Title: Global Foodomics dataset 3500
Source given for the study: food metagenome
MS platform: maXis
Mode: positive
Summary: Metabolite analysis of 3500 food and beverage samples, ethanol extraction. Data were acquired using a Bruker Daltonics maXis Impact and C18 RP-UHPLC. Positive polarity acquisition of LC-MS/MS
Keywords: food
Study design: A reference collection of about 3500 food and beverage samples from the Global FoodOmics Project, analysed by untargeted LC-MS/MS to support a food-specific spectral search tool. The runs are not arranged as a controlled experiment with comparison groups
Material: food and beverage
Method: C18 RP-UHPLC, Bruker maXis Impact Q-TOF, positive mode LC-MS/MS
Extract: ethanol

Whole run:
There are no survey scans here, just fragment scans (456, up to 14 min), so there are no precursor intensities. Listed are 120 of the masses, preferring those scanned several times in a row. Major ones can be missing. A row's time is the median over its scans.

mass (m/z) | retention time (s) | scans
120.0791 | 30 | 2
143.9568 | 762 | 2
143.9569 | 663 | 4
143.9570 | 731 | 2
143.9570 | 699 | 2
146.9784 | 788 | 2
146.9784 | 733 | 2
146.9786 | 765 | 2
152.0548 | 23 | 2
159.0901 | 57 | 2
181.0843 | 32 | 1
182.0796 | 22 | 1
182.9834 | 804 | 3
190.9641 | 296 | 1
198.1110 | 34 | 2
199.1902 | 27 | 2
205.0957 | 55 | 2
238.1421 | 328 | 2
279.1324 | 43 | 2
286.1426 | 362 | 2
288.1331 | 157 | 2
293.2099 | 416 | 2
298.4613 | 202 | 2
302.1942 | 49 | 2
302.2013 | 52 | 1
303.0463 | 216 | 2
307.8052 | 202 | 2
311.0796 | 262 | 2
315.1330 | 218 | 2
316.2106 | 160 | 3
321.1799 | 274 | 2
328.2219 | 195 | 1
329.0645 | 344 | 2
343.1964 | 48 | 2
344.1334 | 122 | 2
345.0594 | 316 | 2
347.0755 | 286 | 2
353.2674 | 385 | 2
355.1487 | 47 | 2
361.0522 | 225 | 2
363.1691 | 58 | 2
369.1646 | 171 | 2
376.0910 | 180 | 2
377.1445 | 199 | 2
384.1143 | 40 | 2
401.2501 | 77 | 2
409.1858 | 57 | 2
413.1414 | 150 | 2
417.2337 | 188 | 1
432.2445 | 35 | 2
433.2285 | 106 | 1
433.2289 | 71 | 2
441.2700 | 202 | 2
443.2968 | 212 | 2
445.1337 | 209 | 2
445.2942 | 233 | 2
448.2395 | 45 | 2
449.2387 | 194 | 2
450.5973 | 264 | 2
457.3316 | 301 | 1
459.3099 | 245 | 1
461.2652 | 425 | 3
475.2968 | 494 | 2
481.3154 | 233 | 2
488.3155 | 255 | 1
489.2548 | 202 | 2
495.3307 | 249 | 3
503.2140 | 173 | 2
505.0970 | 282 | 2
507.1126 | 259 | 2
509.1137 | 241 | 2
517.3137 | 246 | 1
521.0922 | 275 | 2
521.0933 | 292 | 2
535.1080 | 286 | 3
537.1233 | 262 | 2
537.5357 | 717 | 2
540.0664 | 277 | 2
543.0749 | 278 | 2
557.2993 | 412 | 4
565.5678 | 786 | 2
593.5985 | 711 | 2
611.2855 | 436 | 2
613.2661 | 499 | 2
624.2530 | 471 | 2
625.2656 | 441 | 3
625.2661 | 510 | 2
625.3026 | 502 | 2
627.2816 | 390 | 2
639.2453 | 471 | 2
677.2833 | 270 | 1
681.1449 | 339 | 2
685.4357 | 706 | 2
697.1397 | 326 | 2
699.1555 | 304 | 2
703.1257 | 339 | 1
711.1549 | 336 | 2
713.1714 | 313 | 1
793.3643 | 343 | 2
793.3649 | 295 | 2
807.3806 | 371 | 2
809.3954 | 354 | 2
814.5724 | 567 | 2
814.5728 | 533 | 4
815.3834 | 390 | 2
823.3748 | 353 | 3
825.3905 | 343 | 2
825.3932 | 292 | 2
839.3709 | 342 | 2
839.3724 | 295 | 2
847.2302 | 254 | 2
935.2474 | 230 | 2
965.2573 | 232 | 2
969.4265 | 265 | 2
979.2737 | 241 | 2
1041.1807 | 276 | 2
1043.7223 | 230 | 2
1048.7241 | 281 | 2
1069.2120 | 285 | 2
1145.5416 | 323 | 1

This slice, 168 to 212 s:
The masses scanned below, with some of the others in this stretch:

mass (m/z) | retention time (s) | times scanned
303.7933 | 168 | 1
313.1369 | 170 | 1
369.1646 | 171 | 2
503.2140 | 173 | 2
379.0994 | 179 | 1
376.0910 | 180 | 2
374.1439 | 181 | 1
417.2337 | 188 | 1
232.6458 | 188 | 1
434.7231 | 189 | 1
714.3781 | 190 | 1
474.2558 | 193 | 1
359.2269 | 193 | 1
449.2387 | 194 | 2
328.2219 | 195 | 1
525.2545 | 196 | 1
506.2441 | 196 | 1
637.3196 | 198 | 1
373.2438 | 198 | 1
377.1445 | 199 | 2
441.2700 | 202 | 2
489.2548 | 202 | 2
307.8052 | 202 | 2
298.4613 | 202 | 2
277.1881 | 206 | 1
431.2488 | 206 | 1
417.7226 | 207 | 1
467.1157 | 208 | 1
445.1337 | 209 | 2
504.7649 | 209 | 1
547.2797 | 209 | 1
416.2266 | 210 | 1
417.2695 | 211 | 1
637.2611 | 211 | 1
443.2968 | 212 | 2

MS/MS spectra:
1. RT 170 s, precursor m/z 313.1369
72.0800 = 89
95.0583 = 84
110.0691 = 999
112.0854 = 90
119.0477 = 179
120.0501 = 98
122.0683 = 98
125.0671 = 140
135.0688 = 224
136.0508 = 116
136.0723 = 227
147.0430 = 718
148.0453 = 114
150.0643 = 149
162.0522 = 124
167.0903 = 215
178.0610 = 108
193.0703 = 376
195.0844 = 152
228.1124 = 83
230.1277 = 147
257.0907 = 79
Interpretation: Small ions: 72.0800 C4H10N+.

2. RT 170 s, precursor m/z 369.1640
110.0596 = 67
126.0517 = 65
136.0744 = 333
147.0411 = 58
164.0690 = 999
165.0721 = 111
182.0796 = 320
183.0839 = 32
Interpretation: Formula candidates: C17H25N2O7+, score 0.25.

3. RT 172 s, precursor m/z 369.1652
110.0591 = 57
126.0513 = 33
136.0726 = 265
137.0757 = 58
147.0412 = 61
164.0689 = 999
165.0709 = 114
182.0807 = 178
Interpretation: Not annotated.

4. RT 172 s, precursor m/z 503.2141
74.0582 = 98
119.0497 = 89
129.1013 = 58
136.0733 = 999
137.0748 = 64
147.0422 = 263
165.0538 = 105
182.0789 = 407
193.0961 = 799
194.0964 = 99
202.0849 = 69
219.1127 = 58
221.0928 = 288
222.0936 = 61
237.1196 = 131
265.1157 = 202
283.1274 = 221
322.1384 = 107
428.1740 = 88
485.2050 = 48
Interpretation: Likely formula C24H30N4O8 ([M+H]+, ion C24H31N4O8+).
Possible structures for C24H30N4O8 [M+H]+ (probability):
  CC(O)C(NC(=O)C(Cc1ccc(O)cc1)NC(=O)CN)C(=O)NC(Cc1ccc(O)cc1)C(=O)O (in silico), p=0.22
  something else, p=0.78
Peak assignments:
  74.0582 C3H8NO+
  119.0497 C8H7O+
  129.1013 C6H13N2O+
  136.0733 C8H10NO+
  147.0422 C9H7O2+
  165.0538 C9H9O3+
  182.0789 C9H12NO3+
  193.0961 C10H13N2O2+
  194.0964 C14H12N+
  202.0849 C12H12NO2+
  221.0928 C16H13O+
  237.1196 C12H17N2O3+
  265.1157 C13H17N2O4+
  428.1740 C22H26N3O6+

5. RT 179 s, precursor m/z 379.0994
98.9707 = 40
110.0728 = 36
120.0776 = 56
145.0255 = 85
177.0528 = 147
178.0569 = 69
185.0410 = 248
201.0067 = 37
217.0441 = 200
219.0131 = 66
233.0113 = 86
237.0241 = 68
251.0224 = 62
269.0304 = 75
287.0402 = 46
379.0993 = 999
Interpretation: [M+Na]+ of C16H20O9; a weak lead is Feruloyl Hexoside, COc1cc(C=CC(=O)OC2OC(CO)C(O)C(O)C2O)ccc1O or something close to it.
Peak assignments:
  177.0528 C10H9O3+
  217.0441 C10H10NaO4+
  219.0131 C7H7O8+
  237.0241 C7H9O9+
  379.0993 precursor

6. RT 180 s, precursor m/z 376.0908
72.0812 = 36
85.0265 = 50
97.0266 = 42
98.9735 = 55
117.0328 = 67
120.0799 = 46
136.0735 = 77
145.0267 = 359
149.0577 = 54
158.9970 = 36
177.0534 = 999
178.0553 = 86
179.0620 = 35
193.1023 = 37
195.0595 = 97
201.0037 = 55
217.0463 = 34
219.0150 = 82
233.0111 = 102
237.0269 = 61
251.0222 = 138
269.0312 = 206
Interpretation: No confident match or formula.

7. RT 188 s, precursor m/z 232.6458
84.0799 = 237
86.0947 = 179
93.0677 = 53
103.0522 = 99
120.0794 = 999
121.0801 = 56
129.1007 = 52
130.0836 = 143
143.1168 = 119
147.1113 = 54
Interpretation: Unassigned.

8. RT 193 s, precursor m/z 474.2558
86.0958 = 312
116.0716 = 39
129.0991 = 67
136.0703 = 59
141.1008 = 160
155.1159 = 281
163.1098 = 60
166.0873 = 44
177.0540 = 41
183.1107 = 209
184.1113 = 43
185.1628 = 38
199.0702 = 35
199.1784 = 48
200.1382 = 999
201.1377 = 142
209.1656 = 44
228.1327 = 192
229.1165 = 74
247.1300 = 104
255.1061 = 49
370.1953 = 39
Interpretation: [M+H]+ of C25H35N3O6, probably Di-dihydrocaffeoyl spermidine, O=C(CCc1ccc(O)c(O)c1)NCCCCNCCCNC(=O)CCc1ccc(O)c(O)c1. A better scan would help confirm this.
Possible structures for C25H35N3O6 [M+H]+ (probability):
  Di-dihydrocaffeoyl spermidine, O=C(CCc1ccc(O)c(O)c1)NCCCCNCCCNC(=O)CCc1ccc(O)c(O)c1, p=0.73
  NCCCCN(CCCNC(=O)CCc1ccc(O)c(O)c1)C(=O)CCc1ccc(O)c(O)c1, p=0.05
  NCCCNCCCCN(C(=O)CCc1ccc(O)c(O)c1)C(=O)CCc1ccc(O)c(O)c1, p=0.03
  NCCCN(CCCCNC(=O)CCc1ccc(O)c(O)c1)C(=O)CCc1ccc(O)c(O)c1, p=0.03
  something else, p=0.16
Peak assignments:
  86.0958 C5H12N+
  129.0991 C6H13N2O+
  136.0703 C3H10N3O3+
  141.1008 C7H13N2O+
  155.1159 C8H15N2O+
  163.1098 C11H15O+
  177.0540 C10H9O3+
  183.1107 C9H15N2O2+
  199.1784 C11H23N2O+
  200.1382 C9H18N3O2+
  201.1377 C13H17N2+
  228.1327 C10H18N3O3+
  229.1165 C10H17N2O4+
  247.1300 C15H19O3+

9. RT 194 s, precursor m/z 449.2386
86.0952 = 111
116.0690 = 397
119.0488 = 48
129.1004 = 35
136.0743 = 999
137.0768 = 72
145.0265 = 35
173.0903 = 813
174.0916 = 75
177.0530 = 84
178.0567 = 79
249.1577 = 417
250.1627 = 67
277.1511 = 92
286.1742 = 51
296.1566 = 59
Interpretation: Likely formula C22H32N4O6 ([M+H]+, ion C22H33N4O6+). Class: Polypeptides.
Possible structures for C22H32N4O6 [M+H]+ (probability):
  CC(C)CC(NC(=O)C(N)Cc1ccc(O)cc1)C(=O)NCC(=O)N1CCCC1C(=O)O (in silico), p=0.07
  CCC(C)C(NC(=O)C(N)Cc1ccc(O)cc1)C(=O)NCC(=O)N1CCCC1C(=O)O (in silico), p=0.03
  something else, p=0.90
Peak assignments:
  86.0952 C5H12N+
  116.0690 C5H10NO2+
  119.0488 C8H7O+
  136.0743 C8H10NO+
  173.0903 C7H13N2O3+
  177.0530 C10H9O3+
  249.1577 C14H21N2O2+
  277.1511 C15H21N2O3+
  296.1566 C14H22N3O4+

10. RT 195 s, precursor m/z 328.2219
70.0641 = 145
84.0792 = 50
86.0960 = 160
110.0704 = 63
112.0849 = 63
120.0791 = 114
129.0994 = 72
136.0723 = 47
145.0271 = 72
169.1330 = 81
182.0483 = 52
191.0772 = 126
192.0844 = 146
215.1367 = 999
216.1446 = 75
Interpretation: Likely formula C16H29N3O4 ([M+H]+, ion C16H30N3O4+).
Possible structures for C16H29N3O4 [M+H]+ (probability):
  Leu-Pro-Val, CC(C)CC(N)C(=O)N1CCCC1C(=O)NC(C(=O)O)C(C)C, p=0.27
  Ile-Pro-Val, CCC(C)C(N)C(=O)N1CCCC1C(=O)NC(C(=O)O)C(C)C, p=0.23
  something else, p=0.50
Peak assignments:
  70.0641 C4H8N+
  84.0792 C5H10N+
  86.0960 C5H12N+
  110.0704 C5H8N3+
  112.0849 C5H10N3+
  120.0791 C8H10N+
  129.0994 C6H13N2O+
  136.0723 C8H10NO+
  145.0271 C9H5O2+
  169.1330 C9H17N2O+
  215.1367 C10H19N2O3+

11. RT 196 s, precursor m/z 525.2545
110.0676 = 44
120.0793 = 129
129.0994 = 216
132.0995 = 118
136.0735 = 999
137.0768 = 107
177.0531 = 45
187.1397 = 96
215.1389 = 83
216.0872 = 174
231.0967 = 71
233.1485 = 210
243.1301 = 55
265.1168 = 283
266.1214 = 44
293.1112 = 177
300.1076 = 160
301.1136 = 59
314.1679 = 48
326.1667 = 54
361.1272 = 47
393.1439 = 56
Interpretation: Likely formula C22H38N4O9 ([M+Na]+, ion C22H38N4NaO9+). Another ion of the same compound would help confirm this.
Peak assignments:
  110.0676 C3H9N3Na+
  120.0793 C8H10N+
  129.0994 C6H13N2O+
  132.0995 C6H14NO2+
  177.0531 C10H9O3+
  393.1439 C18H26NaO8+

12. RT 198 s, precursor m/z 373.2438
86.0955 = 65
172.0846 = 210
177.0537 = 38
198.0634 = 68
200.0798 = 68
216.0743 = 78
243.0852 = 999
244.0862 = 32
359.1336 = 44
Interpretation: Best ion formula, uncertain: C17H33N4O5+. A better scan would help confirm this.

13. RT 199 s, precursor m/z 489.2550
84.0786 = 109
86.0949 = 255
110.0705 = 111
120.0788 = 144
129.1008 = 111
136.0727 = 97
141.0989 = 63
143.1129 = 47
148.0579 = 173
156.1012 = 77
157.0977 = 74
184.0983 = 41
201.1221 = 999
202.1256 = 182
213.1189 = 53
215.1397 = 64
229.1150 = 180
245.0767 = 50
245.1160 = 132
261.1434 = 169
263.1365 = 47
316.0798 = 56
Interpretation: Likely formula C21H36N4O9 ([M+H]+, ion C21H37N4O9+). A better scan would help confirm this.
Peak assignments:
  84.0786 C5H10N+
  86.0949 C5H12N+
  110.0705 C5H8N3+
  120.0788 C8H10N+
  129.1008 C6H13N2O+
  141.0989 C7H13N2O+
  148.0579 C5H10NO4+
  156.1012 C8H14NO2+
  157.0977 C12H13+
  201.1221 C9H17N2O3+
  215.1397 C15H19O+
  229.1150 C10H17N2O4+
  245.1160 C15H17O3+
  263.1365 C14H19N2O3+

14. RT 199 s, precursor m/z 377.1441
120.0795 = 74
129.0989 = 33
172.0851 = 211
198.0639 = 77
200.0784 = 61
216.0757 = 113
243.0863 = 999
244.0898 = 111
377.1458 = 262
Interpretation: Level 3: C17H20N4O6 | [M+H]+ | Riboflavin or isomer | Cc1cc2nc3c(=O)[nH]c(=O)nc-3n(CC(O)C(O)C(O)CO)c2cc1C.
Peak assignments:
  172.0851 C10H10N3+
  198.0639 C11H8N3O+
  200.0784 C11H10N3O+

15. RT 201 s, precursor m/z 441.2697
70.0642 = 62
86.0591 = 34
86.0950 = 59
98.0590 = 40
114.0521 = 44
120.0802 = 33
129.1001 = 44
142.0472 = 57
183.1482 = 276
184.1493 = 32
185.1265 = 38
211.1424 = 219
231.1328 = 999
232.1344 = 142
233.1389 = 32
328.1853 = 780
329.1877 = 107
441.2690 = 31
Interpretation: Formula candidates: C19H42N2O7P+, score 0.09. Small ions: 86.0950 C5H12N+, 70.0642 C4H8N+.

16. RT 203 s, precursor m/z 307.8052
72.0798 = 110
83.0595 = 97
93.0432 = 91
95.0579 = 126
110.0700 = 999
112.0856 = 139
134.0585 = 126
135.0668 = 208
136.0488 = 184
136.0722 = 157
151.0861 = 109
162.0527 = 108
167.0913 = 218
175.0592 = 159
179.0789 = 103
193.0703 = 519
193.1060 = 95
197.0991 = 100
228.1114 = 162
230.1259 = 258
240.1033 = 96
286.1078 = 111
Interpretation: Small ions: 72.0798 C4H10N+.

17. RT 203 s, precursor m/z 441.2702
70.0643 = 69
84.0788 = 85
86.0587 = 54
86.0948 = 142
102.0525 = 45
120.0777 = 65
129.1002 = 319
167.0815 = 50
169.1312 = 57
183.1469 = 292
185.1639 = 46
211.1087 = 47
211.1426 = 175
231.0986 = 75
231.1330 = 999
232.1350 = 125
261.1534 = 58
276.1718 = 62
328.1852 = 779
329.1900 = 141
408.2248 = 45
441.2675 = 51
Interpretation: Small ions: 86.0948 C5H12N+, 86.0587 C4H8NO+, 84.0788 C5H10N+, 70.0643 C4H8N+.

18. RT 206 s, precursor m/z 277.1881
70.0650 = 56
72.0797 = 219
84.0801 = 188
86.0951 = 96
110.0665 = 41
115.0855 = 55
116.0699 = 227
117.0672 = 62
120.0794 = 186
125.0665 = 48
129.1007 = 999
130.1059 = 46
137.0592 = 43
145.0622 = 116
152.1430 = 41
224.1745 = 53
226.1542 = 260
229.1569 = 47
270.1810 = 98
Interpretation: Formula candidates: C16H25N2O2+, score 0.46. Small ions: 116.0699 C5H10NO2+, 115.0855 C5H11N2O+, 86.0951 C5H12N+, 84.0801 C5H10N+, 72.0797 C4H10N+, 70.0650 C4H8N+.

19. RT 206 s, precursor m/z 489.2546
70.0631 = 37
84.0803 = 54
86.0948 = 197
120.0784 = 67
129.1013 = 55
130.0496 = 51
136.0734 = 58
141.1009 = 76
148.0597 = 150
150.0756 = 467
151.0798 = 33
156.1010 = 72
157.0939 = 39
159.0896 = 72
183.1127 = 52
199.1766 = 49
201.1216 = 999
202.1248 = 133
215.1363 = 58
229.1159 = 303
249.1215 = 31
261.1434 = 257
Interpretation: Small ions: 86.0948 C5H12N+, 84.0803 C5H10N+.

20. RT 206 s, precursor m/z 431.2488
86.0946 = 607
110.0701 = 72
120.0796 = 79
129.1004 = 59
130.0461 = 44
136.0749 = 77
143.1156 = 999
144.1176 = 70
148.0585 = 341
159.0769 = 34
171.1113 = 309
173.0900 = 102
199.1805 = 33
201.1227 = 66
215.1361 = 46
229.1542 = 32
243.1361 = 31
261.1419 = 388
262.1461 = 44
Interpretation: Likely formula C19H34N4O7 ([M+H]+, ion C19H35N4O7+).
Peak assignments:
  86.0946 C5H12N+
  110.0701 C5H8N3+
  120.0796 C8H10N+
  129.1004 C6H13N2O+
  136.0749 C8H10NO+
  143.1156 C7H15N2O+
  148.0585 C5H10NO4+
  171.1113 C8H15N2O2+
  173.0900 C7H13N2O3+
  215.1361 C10H19N2O3+
  261.1419 C11H21N2O5+

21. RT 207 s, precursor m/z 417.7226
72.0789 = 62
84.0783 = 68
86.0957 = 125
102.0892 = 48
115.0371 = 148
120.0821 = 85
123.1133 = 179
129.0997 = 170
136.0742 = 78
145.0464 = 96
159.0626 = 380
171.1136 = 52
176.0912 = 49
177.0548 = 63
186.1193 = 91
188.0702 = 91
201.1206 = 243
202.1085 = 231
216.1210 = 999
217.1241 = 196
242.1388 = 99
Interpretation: Small ions: 86.0957 C5H12N+, 84.0783 C5H10N+, 72.0789 C4H10N+.

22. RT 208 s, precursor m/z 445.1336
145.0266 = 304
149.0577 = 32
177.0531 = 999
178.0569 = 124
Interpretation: Likely formula C19H24O12 ([M+H]+, ion C19H25O12+).
Peak assignments:
  145.0266 C9H5O2+
  177.0531 C10H9O3+

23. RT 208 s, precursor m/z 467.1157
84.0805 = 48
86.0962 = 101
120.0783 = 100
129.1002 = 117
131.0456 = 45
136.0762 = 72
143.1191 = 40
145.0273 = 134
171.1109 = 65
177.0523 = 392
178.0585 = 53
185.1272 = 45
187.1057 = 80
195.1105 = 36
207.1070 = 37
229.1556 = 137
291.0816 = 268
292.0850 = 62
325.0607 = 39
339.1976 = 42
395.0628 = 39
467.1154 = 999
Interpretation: Appears at about the same time as scan 22, and the two masses fit one molecule, C19H24O12, as [M+H]+ there and [M+Na]+ here. From this scan alone: Precursor loses C6H8O6 to 291.0816. Small ions: 86.0962 C5H12N+, 84.0805 C5H10N+.

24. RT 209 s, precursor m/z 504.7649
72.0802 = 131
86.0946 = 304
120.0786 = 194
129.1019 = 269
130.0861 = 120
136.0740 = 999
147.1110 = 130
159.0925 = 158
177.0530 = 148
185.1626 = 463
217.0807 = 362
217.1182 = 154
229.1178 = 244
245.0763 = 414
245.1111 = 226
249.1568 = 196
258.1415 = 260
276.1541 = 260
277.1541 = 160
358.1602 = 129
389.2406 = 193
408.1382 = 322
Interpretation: Small ions: 86.0946 C5H12N+, 72.0802 C4H10N+.

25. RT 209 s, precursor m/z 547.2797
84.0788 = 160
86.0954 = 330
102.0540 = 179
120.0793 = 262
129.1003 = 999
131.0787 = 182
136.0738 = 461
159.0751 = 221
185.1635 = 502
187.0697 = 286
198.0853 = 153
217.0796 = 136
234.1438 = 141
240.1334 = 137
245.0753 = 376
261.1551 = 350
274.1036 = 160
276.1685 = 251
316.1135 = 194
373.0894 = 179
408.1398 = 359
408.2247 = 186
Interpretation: Small ions: 131.0787 C5H11N2O2+, 102.0540 C4H8NO2+, 86.0954 C5H12N+, 84.0788 C5H10N+.

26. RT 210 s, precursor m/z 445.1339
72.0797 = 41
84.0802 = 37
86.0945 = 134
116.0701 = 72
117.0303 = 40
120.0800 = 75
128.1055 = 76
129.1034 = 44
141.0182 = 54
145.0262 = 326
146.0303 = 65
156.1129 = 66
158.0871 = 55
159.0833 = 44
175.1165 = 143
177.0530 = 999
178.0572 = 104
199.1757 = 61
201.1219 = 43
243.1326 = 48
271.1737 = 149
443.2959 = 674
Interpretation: Small ions: 116.0701 C5H10NO2+, 86.0945 C5H12N+.

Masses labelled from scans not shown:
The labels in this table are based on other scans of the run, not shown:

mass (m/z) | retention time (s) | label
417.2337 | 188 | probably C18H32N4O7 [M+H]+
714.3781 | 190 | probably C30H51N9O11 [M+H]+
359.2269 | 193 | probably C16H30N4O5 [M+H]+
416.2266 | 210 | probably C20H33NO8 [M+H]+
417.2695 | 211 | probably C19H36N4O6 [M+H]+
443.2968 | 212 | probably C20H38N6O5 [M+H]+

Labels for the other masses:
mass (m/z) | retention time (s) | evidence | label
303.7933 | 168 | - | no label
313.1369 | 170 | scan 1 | no label
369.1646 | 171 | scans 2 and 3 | no label
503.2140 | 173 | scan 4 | probably C24H30N4O8 [M+H]+
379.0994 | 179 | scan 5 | tentatively Feruloyl Hexoside or an isomer, C16H20O9 [M+Na]+
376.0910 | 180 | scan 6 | no label
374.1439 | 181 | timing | probably [M+NH4]+ of the molecule that gives 379.0994 (tentatively Feruloyl Hexoside or an isomer)
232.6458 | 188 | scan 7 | no label
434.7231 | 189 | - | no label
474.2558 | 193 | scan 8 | likely Di-dihydrocaffeoyl spermidine, C25H35N3O6 [M+H]+
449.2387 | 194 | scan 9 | probably C22H32N4O6 [M+H]+
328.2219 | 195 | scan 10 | probably C16H29N3O4 [M+H]+
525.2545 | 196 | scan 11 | probably C22H38N4O9 [M+Na]+
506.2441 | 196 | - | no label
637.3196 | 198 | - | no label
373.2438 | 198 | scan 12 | tentatively C17H33N4O5+
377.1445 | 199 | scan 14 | tentatively Riboflavin or an isomer, C17H20N4O6 [M+H]+
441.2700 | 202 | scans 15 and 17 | no label
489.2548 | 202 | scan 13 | probably C21H36N4O9 [M+H]+
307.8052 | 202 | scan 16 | no label
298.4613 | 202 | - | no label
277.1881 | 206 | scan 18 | no label
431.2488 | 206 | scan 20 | probably C19H34N4O7 [M+H]+
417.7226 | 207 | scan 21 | no label
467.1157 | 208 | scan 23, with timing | probably [M+Na]+ of the molecule that gives 445.1337 (C19H24O12)
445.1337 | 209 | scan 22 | probably C19H24O12 [M+H]+
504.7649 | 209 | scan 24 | no label
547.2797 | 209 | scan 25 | no label
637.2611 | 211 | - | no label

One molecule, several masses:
- At 179 s, 2 masses probably come from one molecule, tentatively Feruloyl Hexoside or an isomer (C16H20O9): 379.0994 [M+Na]+ and 374.1439 [M+NH4]+.
- At 209 s, 2 masses probably come from one molecule, C19H24O12: 445.1337 [M+H]+ and 467.1157 [M+Na]+.